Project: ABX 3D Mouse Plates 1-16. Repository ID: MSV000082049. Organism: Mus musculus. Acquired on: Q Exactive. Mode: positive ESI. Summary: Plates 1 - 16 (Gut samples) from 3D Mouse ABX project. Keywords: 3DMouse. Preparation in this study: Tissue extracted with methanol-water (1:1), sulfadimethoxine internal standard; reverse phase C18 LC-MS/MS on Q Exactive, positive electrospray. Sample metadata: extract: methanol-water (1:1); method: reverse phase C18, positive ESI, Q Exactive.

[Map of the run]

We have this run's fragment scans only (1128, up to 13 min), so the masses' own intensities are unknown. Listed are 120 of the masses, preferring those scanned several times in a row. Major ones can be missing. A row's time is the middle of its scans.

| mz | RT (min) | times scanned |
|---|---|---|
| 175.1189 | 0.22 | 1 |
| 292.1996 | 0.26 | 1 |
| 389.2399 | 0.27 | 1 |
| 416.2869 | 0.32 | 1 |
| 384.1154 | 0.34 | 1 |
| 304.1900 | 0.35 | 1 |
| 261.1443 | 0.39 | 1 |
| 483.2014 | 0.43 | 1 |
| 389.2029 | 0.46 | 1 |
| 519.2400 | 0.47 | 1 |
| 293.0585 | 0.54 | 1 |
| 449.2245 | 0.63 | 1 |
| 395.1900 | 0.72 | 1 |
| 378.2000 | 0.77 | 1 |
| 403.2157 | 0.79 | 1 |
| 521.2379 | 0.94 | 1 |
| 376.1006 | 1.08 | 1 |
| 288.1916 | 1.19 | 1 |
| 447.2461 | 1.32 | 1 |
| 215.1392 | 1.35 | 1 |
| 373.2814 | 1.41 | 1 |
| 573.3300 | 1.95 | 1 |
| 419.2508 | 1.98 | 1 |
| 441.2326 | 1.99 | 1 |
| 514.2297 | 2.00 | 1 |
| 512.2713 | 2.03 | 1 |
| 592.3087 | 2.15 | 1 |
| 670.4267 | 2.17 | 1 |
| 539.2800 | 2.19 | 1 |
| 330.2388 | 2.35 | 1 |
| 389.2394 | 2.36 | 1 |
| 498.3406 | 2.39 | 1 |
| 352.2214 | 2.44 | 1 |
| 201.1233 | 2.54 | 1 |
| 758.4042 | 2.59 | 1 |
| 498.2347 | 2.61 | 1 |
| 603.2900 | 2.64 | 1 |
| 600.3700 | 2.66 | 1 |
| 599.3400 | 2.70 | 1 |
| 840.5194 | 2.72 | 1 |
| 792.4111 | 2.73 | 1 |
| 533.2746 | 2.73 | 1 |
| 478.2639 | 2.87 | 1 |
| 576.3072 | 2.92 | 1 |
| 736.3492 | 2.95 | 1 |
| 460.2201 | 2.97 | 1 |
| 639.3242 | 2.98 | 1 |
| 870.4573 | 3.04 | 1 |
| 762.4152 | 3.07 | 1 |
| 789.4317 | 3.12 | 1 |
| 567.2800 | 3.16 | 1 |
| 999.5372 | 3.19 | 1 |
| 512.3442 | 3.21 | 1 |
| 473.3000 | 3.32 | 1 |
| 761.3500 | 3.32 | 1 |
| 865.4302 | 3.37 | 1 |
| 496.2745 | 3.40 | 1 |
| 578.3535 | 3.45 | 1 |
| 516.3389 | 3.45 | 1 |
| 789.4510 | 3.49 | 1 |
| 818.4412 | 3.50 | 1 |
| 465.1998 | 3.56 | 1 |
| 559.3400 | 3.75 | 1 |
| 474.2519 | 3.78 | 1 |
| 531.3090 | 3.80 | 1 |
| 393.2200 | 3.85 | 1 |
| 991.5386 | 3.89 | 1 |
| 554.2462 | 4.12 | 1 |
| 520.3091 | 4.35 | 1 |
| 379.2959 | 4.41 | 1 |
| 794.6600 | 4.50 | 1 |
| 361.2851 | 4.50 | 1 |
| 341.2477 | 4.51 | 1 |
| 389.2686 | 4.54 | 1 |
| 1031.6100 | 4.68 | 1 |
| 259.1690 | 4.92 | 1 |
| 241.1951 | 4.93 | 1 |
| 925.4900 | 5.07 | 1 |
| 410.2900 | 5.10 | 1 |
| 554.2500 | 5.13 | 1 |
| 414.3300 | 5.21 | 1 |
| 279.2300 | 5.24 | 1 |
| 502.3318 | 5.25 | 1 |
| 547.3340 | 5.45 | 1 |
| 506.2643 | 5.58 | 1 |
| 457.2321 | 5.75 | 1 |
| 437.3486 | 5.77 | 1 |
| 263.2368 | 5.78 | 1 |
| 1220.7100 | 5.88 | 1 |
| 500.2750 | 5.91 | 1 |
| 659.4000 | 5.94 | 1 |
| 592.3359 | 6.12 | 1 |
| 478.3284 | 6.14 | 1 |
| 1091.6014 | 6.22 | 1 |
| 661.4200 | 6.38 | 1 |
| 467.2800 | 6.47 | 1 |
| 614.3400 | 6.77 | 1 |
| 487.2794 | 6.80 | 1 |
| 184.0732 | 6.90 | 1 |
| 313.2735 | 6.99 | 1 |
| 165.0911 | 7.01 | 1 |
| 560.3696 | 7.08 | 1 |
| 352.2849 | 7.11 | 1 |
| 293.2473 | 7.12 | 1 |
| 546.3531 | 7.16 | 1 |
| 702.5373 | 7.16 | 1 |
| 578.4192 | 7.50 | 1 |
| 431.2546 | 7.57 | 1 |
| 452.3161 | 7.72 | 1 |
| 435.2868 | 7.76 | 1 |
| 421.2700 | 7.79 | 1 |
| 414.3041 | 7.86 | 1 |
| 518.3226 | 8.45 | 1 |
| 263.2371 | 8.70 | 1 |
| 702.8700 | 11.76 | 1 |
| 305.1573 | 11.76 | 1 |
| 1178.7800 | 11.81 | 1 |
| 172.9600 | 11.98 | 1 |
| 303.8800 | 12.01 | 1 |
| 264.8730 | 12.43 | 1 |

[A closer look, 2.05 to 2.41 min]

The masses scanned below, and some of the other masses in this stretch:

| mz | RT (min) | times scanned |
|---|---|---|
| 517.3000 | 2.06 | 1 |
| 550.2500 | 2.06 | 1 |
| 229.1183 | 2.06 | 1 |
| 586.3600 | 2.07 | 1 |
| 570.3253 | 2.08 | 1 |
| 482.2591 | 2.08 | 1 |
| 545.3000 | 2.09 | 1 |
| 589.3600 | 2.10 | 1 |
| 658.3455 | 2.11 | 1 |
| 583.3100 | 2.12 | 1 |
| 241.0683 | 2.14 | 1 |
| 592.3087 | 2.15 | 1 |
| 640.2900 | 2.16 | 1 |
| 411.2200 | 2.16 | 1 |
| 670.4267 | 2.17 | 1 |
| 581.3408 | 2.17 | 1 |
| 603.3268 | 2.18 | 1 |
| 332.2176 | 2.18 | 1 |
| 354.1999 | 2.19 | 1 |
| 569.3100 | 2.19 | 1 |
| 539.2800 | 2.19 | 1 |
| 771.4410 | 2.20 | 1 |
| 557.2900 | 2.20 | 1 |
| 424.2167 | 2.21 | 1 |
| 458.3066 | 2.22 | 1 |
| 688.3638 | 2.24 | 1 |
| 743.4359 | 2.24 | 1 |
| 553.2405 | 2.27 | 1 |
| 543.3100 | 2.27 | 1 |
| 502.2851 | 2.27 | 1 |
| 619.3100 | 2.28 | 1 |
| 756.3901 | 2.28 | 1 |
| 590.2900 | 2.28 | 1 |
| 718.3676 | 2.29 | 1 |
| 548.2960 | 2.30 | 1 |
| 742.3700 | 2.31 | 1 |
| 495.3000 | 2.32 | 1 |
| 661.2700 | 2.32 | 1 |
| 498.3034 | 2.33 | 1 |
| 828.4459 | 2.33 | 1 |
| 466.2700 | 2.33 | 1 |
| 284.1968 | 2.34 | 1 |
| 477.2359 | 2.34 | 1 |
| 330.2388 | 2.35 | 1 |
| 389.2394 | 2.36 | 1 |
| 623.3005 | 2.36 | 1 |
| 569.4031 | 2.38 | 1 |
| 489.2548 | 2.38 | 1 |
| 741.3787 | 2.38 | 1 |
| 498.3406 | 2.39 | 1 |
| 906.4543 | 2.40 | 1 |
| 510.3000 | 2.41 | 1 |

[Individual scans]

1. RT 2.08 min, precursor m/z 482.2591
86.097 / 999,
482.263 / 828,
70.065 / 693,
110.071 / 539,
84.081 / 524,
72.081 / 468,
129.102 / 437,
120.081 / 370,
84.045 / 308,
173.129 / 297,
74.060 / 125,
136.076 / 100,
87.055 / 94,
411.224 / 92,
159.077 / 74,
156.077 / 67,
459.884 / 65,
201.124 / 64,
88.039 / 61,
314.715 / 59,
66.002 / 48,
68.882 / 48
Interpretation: Fragments with one fitting formula: 173.129 C8H17N2O2+, 159.077 C6H11N2O3+, 156.077 C6H10N3O2+, 136.076 C8H10NO+, 120.081 C8H10N+, 110.071 C5H8N3+, 88.039 C3H6NO2+, 87.055 C3H7N2O+, 86.097 C5H12N+, 84.081 C5H10N+, 84.045 C4H6NO+, 74.060 C3H8NO+, 72.081 C4H10N+, 70.065 C4H8N+. Often a marker: 120.081 (phenylalanine immonium), 110.071 (histidine immonium), 86.097 (leucine or isoleucine immonium); isomers are possible.

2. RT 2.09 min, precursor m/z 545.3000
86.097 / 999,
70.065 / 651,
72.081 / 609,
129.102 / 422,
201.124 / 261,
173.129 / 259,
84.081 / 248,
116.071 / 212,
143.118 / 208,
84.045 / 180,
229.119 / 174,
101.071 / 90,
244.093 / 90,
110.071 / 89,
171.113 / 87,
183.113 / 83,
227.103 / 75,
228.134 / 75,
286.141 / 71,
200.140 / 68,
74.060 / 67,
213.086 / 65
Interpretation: Fragments with one fitting formula: 173.129 C8H17N2O2+, 171.113 C8H15N2O2+, 143.118 C7H15N2O+, 116.071 C5H10NO2+, 110.071 C5H8N3+, 101.071 C4H9N2O+, 86.097 C5H12N+, 84.081 C5H10N+, 84.045 C4H6NO+, 74.060 C3H8NO+, 72.081 C4H10N+, 70.065 C4H8N+. Often a marker: 86.097 (leucine or isoleucine immonium), 84.081 (lysine or pipecolate immonium), 84.045 (glutamate or glutamine fragment); isomers are possible. Ranked ion formulas (unconfirmed): C25H45N4O7S+ 0.30.

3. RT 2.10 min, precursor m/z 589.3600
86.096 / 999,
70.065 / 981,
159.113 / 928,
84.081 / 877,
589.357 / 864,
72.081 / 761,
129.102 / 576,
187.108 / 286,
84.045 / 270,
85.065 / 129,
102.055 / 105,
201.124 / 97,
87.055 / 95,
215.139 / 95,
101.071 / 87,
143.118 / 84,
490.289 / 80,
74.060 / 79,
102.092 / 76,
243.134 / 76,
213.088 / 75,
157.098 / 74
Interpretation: Fragments with one fitting formula: 159.113 C7H15N2O2+, 157.098 C7H13N2O2+, 102.092 C5H12NO+, 102.055 C4H8NO2+, 101.071 C4H9N2O+, 87.055 C3H7N2O+, 86.096 C5H12N+, 85.065 C5H9O+, 84.081 C5H10N+, 84.045 C4H6NO+, 74.060 C3H8NO+, 72.081 C4H10N+, 70.065 C4H8N+. Often a marker: 86.096 (leucine or isoleucine immonium), 84.081 (lysine or pipecolate immonium), 84.045 (glutamate or glutamine fragment); isomers are possible. Ranked ion formulas (unconfirmed): C31H49N4O7+ 0.26.

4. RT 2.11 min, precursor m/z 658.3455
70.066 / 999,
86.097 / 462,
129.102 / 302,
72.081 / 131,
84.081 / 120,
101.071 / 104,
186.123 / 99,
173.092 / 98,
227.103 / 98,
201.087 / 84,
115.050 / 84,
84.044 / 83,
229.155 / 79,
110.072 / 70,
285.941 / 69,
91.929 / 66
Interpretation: Fragments with one fitting formula: 173.092 C7H13N2O3+, 115.050 C4H7N2O2+, 101.071 C4H9N2O+, 86.097 C5H12N+, 84.081 C5H10N+, 84.044 C4H6NO+, 72.081 C4H10N+, 70.066 C4H8N+. Often a marker: 86.097 (leucine or isoleucine immonium), 70.066 (proline immonium); isomers are possible.

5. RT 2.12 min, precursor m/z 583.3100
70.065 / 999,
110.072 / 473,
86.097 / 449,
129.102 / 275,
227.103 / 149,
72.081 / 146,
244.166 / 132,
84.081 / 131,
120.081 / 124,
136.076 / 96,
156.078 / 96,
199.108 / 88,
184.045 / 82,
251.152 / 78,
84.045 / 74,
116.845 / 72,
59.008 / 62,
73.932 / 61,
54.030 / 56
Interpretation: Fragments with one fitting formula: 136.076 C8H10NO+, 120.081 C8H10N+, 110.072 C5H8N3+, 86.097 C5H12N+, 84.081 C5H10N+, 84.045 C4H6NO+, 72.081 C4H10N+, 70.065 C4H8N+. Often a marker: 110.072 (histidine immonium), 86.097 (leucine or isoleucine immonium), 70.065 (proline immonium); isomers are possible. Ranked ion formulas (unconfirmed): C29H44N4NaO7+ 0.09.

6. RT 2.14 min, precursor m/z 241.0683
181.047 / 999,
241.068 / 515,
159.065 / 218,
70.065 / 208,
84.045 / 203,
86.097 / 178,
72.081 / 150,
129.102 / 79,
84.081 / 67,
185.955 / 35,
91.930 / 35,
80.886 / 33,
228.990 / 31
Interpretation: Losses from the precursor: C2H4O2 to 181.047. Fragments with one fitting formula: 159.065 C7H11O4+, 84.045 C4H6NO+, 70.065 C4H8N+. Often a marker: 84.045 (glutamate or glutamine fragment), 70.065 (proline immonium); isomers are possible.

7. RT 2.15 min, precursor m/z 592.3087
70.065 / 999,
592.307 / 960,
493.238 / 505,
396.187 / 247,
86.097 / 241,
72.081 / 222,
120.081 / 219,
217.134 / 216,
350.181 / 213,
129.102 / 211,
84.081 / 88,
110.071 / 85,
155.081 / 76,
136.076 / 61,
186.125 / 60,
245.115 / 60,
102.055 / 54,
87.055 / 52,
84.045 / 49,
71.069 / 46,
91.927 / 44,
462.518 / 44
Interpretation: Ion formula probably C25H43N7NaO8+. This ion alone may not settle the call. (p = 0.68).
Peaks: 70.065: C4H8N+; 72.081: C4H10N+; 84.045: C4H6NO+; 84.081: C5H10N+; 86.097: C5H12N+; 87.055: C3H7N2O+; 102.055: C4H8NO2+; 110.071: C5H8N3+; 120.081: C8H10N+; 136.076: C8H10NO+; 155.081: C7H11N2O2+; 217.134: C13H17N2O+; 493.238: C20H34N6NaO7+; 592.307: C25H43N7NaO8+ (precursor)

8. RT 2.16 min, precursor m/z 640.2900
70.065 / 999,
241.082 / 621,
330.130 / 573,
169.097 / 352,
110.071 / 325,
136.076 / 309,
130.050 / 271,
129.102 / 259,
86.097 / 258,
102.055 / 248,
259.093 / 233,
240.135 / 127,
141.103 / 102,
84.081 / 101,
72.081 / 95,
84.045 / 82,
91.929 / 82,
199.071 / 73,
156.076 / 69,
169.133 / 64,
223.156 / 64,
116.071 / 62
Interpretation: Ion formula probably C25H43N7NaO11+. This ion alone may not settle the call. (p = 0.72).
Peaks: 70.065: C4H8N+; 72.081: C4H10N+; 84.045: C4H6NO+; 84.081: C5H10N+; 86.097: C5H12N+; 102.055: C4H8NO2+; 110.071: C5H8N3+; 116.071: C5H10NO2+; 130.050: C5H8NO3+; 136.076: C8H10NO+; 141.103: C7H13N2O+; 156.076: C6H10N3O2+; 169.097: C8H13N2O2+; 169.133: C9H17N2O+; 223.156: C11H19N4O+

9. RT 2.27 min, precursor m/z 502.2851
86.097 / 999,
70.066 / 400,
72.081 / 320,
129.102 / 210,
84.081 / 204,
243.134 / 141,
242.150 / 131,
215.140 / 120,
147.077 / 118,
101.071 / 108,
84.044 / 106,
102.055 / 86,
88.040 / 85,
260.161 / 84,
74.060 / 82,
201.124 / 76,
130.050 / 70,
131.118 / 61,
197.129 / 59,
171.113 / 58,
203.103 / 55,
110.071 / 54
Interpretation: Ion formula probably C22H40N5O8+. (p = 0.68).
Peaks: 70.066: C4H8N+; 72.081: C4H10N+; 74.060: C3H8NO+; 84.044: C4H6NO+; 84.081: C5H10N+; 86.097: C5H12N+; 88.040: C3H6NO2+; 101.071: C4H9N2O+; 102.055: C4H8NO2+; 110.071: C5H8N3+; 130.050: C5H8NO3+; 131.118: C6H15N2O+; 147.077: C5H11N2O3+; 171.113: C8H15N2O2+; 197.129: C10H17N2O2+; 201.124: C9H17N2O3+; 203.103: C8H15N2O4+; 215.140: C10H19N2O3+; 242.150: C11H20N3O3+; 243.134: C11H19N2O4+; 260.161: C11H22N3O4+

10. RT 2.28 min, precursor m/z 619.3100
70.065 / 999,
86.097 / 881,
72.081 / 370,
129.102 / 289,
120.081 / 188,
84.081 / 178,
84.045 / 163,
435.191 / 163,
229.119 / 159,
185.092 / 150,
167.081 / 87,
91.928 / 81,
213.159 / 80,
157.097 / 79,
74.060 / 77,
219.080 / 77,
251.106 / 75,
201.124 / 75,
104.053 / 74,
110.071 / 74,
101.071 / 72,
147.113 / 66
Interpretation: Fragments with one fitting formula: 157.097 C7H13N2O2+, 147.113 C6H15N2O2+, 120.081 C8H10N+, 110.071 C5H8N3+, 101.071 C4H9N2O+, 86.097 C5H12N+, 84.081 C5H10N+, 84.045 C4H6NO+, 74.060 C3H8NO+, 72.081 C4H10N+, 70.065 C4H8N+. Often a marker: 120.081 (phenylalanine immonium), 86.097 (leucine or isoleucine immonium), 84.081 (lysine or pipecolate immonium); isomers are possible.

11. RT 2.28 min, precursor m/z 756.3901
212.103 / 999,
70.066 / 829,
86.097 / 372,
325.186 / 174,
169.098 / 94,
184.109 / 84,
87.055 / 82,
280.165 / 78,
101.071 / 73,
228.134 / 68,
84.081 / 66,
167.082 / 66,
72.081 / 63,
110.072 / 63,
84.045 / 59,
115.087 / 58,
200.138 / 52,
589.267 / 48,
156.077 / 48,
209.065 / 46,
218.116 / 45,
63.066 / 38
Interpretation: Ion C32H54N9O12+, likely [M+H]+ of C32H53N9O12; structure open. (p = 0.85). Class: Polypeptides. This scan alone may not settle the call.
Peaks: 70.066: C4H8N+; 72.081: C4H10N+; 84.045: C4H6NO+; 84.081: C5H10N+; 86.097: C5H12N+; 87.055: C3H7N2O+; 101.071: C4H9N2O+; 110.072: C5H8N3+; 115.087: C5H11N2O+; 156.077: C6H10N3O2+; 167.082: C8H11N2O2+; 169.098: C8H13N2O2+; 184.109: C8H14N3O2+; 212.103: C9H14N3O3+; 218.116: C9H12N7+; 228.134: C10H18N3O3+; 280.165: C14H22N3O3+

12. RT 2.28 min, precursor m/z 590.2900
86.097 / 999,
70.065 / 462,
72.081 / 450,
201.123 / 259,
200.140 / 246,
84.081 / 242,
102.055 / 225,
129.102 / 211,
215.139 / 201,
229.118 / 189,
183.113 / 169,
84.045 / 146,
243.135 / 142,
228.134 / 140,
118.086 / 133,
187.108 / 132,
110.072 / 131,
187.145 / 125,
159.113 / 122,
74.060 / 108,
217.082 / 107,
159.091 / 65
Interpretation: Fragments with one fitting formula: 159.113 C7H15N2O2+, 159.091 C10H11N2+, 118.086 C5H12NO2+, 110.072 C5H8N3+, 102.055 C4H8NO2+, 86.097 C5H12N+, 84.081 C5H10N+, 84.045 C4H6NO+, 74.060 C3H8NO+, 72.081 C4H10N+, 70.065 C4H8N+. Often a marker: 86.097 (leucine or isoleucine immonium), 84.081 (lysine or pipecolate immonium), 70.065 (proline immonium); isomers are possible.

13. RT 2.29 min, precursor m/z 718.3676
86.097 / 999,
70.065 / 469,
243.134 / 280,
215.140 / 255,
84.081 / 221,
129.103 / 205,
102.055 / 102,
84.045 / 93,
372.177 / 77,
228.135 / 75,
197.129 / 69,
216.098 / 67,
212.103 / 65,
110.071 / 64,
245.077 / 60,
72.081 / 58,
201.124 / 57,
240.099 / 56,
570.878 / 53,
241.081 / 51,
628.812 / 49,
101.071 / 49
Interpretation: Fragments with one fitting formula: 110.071 C5H8N3+, 102.055 C4H8NO2+, 86.097 C5H12N+, 84.081 C5H10N+, 84.045 C4H6NO+, 72.081 C4H10N+, 70.065 C4H8N+. Often a marker: 86.097 (leucine or isoleucine immonium), 84.081 (lysine or pipecolate immonium), 70.065 (proline immonium); isomers are possible. Ranked ion formulas (unconfirmed): C38H53N3NaO9+ 0.41.

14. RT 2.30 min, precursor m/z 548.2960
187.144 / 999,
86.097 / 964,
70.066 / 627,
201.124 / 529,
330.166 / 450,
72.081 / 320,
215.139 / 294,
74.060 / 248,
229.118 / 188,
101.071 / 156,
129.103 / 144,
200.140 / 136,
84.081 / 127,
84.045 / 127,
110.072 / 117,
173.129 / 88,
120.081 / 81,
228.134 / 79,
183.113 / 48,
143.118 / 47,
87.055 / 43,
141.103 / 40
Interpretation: Fragments with one fitting formula: 120.081 C8H10N+, 110.072 C5H8N3+, 101.071 C4H9N2O+, 86.097 C5H12N+, 84.081 C5H10N+, 84.045 C4H6NO+, 74.060 C3H8NO+, 72.081 C4H10N+, 70.066 C4H8N+. Often a marker: 86.097 (leucine or isoleucine immonium), 70.066 (proline immonium); isomers are possible. Ranked ion formulas (unconfirmed): C28H42N3O8+ 0.33.

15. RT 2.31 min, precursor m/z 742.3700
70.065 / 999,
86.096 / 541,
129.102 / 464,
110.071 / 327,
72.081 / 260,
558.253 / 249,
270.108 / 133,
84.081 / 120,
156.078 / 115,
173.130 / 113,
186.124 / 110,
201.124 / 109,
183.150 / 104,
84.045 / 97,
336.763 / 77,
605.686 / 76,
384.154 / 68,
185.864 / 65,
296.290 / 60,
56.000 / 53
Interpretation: Ion C31H52N9O12+, likely [M+H]+ of C31H51N9O12; structure open. This scan alone may not settle the call. (p = 0.74).
Peaks: 70.065: C4H8N+; 72.081: C4H10N+; 84.045: C4H6NO+; 84.081: C5H10N+; 86.096: C5H12N+; 110.071: C5H8N3+; 156.078: C6H10N3O2+; 173.130: C8H17N2O2+; 183.150: C10H19N2O+; 186.124: C8H16N3O2+; 201.124: C9H17N2O3+; 270.108: C11H16N3O5+; 384.154: C16H18N9O3+

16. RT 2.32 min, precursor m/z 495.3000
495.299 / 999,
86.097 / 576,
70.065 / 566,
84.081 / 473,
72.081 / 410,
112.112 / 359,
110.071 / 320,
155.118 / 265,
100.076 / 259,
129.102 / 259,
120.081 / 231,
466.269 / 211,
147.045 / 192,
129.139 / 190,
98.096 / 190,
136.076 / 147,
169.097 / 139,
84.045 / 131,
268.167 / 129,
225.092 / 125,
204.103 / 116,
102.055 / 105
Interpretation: Ranked ion formulas (unconfirmed): C25H43N4O4S+ 0.51. If right, neutral C25H42N4O4S, [M+H]+. If C25H43N4O4S+: assigned ions: 225.092 C15H13O2+, 204.103 C12H14NO2+, 169.097 C8H13N2O2+, 155.118 C8H15N2O+, 147.045 C9H7O2+, 136.076 C8H10NO+, 129.139 C7H17N2+, 120.081 C8H10N+, 112.112 C7H14N+, 110.071 C5H8N3+, 102.055 C4H8NO2+, 100.076 C5H10NO+, 98.096 C6H12N+, 86.097 C5H12N+, 84.081 C5H10N+, 84.045 C4H6NO+, 72.081 C4H10N+, 70.065 C4H8N+.

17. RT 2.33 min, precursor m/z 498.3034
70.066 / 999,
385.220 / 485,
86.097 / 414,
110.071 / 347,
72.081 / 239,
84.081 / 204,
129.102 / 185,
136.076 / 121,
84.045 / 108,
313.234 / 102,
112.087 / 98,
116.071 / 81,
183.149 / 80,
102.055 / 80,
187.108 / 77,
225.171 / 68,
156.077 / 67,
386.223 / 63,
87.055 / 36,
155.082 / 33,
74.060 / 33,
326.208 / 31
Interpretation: Fragments with one fitting formula: 156.077 C6H10N3O2+, 136.076 C8H10NO+, 116.071 C5H10NO2+, 112.087 C5H10N3+, 110.071 C5H8N3+, 102.055 C4H8NO2+, 86.097 C5H12N+, 84.081 C5H10N+, 84.045 C4H6NO+, 72.081 C4H10N+, 70.066 C4H8N+. Often a marker: 110.071 (histidine immonium), 86.097 (leucine or isoleucine immonium), 84.081 (lysine or pipecolate immonium); isomers are possible.

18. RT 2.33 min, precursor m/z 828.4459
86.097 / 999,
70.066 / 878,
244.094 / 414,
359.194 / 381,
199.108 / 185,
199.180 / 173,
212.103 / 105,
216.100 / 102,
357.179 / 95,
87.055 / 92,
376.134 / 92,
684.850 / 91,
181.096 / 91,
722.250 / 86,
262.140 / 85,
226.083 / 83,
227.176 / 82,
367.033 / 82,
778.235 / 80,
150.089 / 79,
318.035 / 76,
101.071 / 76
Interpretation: Ion formula probably C36H62N9O13+. (p = 0.71). Class: Polypeptides.
Peaks: 70.066: C4H8N+; 86.097: C5H12N+; 87.055: C3H7N2O+; 101.071: C4H9N2O+; 199.108: C9H15N2O3+; 199.180: C11H23N2O+; 212.103: C9H14N3O3+; 216.100: C9H10N7+; 227.176: C12H23N2O2+; 262.140: C10H20N3O5+

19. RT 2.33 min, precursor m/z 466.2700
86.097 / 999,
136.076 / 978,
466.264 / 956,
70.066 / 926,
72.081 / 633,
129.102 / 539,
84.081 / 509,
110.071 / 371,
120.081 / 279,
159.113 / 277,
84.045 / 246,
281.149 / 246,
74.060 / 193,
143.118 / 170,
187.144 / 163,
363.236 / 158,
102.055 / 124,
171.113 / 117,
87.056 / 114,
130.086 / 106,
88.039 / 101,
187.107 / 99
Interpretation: Ranked ion formulas (unconfirmed): C27H36N3O4+ 0.77. If right, neutral C27H35N3O4, [M+H]+. If C27H36N3O4+: peaks explained: 281.149 C14H21N2O4+, 187.144 C9H19N2O2+, 187.107 C8H15N2O3+, 171.113 C8H15N2O2+, 159.113 C7H15N2O2+, 143.118 C7H15N2O+, 136.076 C8H10NO+, 130.086 C6H12NO2+, 120.081 C8H10N+, 110.071 C5H8N3+, 102.055 C4H8NO2+, 88.039 C3H6NO2+, 87.056 C3H7N2O+, 86.097 C5H12N+, 84.081 C5H10N+, 84.045 C4H6NO+, 74.060 C3H8NO+, 72.081 C4H10N+, 70.066 C4H8N+.

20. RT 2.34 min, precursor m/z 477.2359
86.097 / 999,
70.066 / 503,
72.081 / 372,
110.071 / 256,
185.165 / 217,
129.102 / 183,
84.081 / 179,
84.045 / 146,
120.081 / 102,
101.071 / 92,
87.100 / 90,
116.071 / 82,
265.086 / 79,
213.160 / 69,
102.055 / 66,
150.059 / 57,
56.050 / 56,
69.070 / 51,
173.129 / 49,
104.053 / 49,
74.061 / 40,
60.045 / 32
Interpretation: Ion formula probably C20H37N4O7S+. This scan alone may not settle the call. (p = 0.57).
Peaks: 56.050: C3H6N+; 69.070: C5H9+; 70.066: C4H8N+; 72.081: C4H10N+; 74.061: C3H8NO+; 84.045: C4H6NO+; 84.081: C5H10N+; 86.097: C5H12N+; 101.071: C4H9N2O+; 102.055: C4H8NO2+; 104.053: C4H10NS+; 110.071: C5H8N3+; 116.071: C5H10NO2+; 120.081: C8H10N+; 150.059: C5H12NO2S+; 173.129: C8H17N2O2+; 185.165: C10H21N2O+; 213.160: C11H21N2O2+; 265.086: C9H17N2O5S+

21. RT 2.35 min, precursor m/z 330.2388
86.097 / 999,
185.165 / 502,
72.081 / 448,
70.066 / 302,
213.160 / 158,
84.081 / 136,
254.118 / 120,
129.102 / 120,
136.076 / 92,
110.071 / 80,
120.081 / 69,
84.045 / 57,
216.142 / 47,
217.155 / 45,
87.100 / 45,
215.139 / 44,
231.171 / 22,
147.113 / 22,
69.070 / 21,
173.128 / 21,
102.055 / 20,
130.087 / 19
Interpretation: Ion C16H32N3O4+, likely [M+H]+ of C16H31N3O4; structure open. (p = 0.98).
Peaks: 70.066: C4H8N+; 72.081: C4H10N+; 84.045: C4H6NO+; 84.081: C5H10N+; 86.097: C5H12N+; 110.071: C5H8N3+; 120.081: C8H10N+; 136.076: C8H10NO+; 185.165: C10H21N2O+; 213.160: C11H21N2O2+; 215.139: C10H19N2O3+; 217.155: C10H21N2O3+
Chance of each structure for C16H31N3O4 [M+H]+: 11% Leu-Val-Val, CC(C)CC(N)C(=O)NC(C(=O)NC(C(=O)O)C(C)C)C(C)C; 5% Ile-Val-Val, CCC(C)C(N)C(=O)NC(C(=O)NC(C(=O)O)C(C)C)C(C)C; 5% Val-Ile-Val, CCC(C)C(NC(=O)C(N)C(C)C)C(=O)NC(C(=O)O)C(C)C; 3% Val-Leu-Val, CC(C)CC(NC(=O)C(N)C(C)C)C(=O)NC(C(=O)O)C(C)C; 76% other

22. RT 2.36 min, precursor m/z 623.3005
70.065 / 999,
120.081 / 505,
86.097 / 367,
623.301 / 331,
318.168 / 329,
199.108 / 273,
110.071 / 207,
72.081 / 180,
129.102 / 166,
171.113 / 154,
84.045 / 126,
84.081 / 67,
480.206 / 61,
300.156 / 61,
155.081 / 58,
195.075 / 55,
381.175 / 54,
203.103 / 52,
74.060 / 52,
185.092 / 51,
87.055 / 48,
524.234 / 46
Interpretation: Ion C28H43N6O10+, likely [M+H]+ of C28H42N6O10; structure open. This scan alone may not settle the call. (p = 0.82).
Peaks: 70.065: C4H8N+; 72.081: C4H10N+; 74.060: C3H8NO+; 84.045: C4H6NO+; 84.081: C5H10N+; 86.097: C5H12N+; 87.055: C3H7N2O+; 110.071: C5H8N3+; 120.081: C8H10N+; 155.081: C7H11N2O2+; 171.113: C8H15N2O2+; 185.092: C8H13N2O3+; 199.108: C9H15N2O3+; 203.103: C8H15N2O4+; 300.156: C13H22N3O5+; 381.175: C16H29O10+; 524.234: C23H34N5O9+; 623.301: C28H43N6O10+ (precursor)

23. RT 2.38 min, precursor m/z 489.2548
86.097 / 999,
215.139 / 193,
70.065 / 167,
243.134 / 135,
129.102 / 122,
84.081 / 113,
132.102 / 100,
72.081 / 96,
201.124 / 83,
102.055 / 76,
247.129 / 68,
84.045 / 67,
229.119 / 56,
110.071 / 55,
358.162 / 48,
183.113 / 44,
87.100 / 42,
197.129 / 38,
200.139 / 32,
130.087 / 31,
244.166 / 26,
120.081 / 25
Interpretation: Ion C21H37N4O9+, likely [M+H]+ of C21H36N4O9; structure open. (p = 0.88). Class: Polypeptides.
Peaks: 70.065: C4H8N+; 72.081: C4H10N+; 84.045: C4H6NO+; 84.081: C5H10N+; 86.097: C5H12N+; 102.055: C4H8NO2+; 110.071: C5H8N3+; 132.102: C6H14NO2+; 183.113: C9H15N2O2+; 201.124: C9H17N2O3+; 215.139: C10H19N2O3+; 229.119: C10H17N2O4+; 243.134: C11H19N2O4+; 247.129: C10H19N2O5+; 358.162: C15H24N3O7+

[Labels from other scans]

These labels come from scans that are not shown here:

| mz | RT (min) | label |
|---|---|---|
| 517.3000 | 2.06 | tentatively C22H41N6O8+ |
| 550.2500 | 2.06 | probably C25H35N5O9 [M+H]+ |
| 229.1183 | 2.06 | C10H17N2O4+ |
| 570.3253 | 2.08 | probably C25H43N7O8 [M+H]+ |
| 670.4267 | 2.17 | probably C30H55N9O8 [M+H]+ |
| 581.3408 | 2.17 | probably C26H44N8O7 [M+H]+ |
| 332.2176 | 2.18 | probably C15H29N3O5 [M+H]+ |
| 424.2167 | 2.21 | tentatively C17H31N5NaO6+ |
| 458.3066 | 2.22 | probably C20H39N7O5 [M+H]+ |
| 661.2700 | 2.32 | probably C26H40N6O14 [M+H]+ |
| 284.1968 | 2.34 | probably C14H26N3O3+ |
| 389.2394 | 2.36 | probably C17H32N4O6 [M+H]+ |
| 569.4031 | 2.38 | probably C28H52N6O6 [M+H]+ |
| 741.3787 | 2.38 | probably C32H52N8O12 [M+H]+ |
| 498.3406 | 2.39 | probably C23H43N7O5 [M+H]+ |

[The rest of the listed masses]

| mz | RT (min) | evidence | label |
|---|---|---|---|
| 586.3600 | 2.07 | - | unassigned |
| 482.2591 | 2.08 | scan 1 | unassigned |
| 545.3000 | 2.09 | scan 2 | unassigned |
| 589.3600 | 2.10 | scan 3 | unassigned |
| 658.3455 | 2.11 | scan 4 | unassigned |
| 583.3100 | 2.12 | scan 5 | unassigned |
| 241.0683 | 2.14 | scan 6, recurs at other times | unassigned (perhaps background, or a peak's tail) |
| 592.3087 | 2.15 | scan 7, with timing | probably [M+Na]+ of the molecule that gives 570.3253 (C25H43N7O8) |
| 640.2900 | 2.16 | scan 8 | tentatively C25H43N7NaO11+ |
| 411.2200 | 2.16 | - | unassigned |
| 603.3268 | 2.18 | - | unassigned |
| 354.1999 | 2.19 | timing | probably [M+Na]+ of the molecule that gives 332.2176 (C15H29N3O5) |
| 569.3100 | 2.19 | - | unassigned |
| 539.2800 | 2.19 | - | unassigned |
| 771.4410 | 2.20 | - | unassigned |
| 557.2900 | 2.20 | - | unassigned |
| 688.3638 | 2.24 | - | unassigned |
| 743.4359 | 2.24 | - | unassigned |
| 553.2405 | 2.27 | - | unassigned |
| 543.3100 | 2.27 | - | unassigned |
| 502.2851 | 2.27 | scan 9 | tentatively C22H40N5O8+ |
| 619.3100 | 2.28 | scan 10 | unassigned |
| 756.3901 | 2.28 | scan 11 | probably C32H53N9O12 [M+H]+ |
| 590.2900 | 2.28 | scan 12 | unassigned |
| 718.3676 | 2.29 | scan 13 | unassigned |
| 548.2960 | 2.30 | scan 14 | unassigned |
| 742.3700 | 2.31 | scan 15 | probably C31H51N9O12 [M+H]+ |
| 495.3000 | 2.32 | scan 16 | unassigned |
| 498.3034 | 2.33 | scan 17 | unassigned |
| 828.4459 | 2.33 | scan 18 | tentatively C36H62N9O13+ |
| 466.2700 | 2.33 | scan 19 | unassigned |
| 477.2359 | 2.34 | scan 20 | tentatively C20H37N4O7S+ |
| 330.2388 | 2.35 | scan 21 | probably C16H31N3O4 [M+H]+ |
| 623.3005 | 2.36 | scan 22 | probably C28H42N6O10 [M+H]+ |
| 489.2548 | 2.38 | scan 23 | probably C21H36N4O9 [M+H]+ |
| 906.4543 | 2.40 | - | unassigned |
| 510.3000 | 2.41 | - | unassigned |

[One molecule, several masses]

- At 2.08 min, 2 masses probably come from one molecule, C25H43N7O8: 570.3253 [M+H]+ and 592.3087 [M+Na]+.
- At 2.18 min, 2 masses probably come from one molecule, C15H29N3O5: 332.2176 [M+H]+ and 354.1999 [M+Na]+.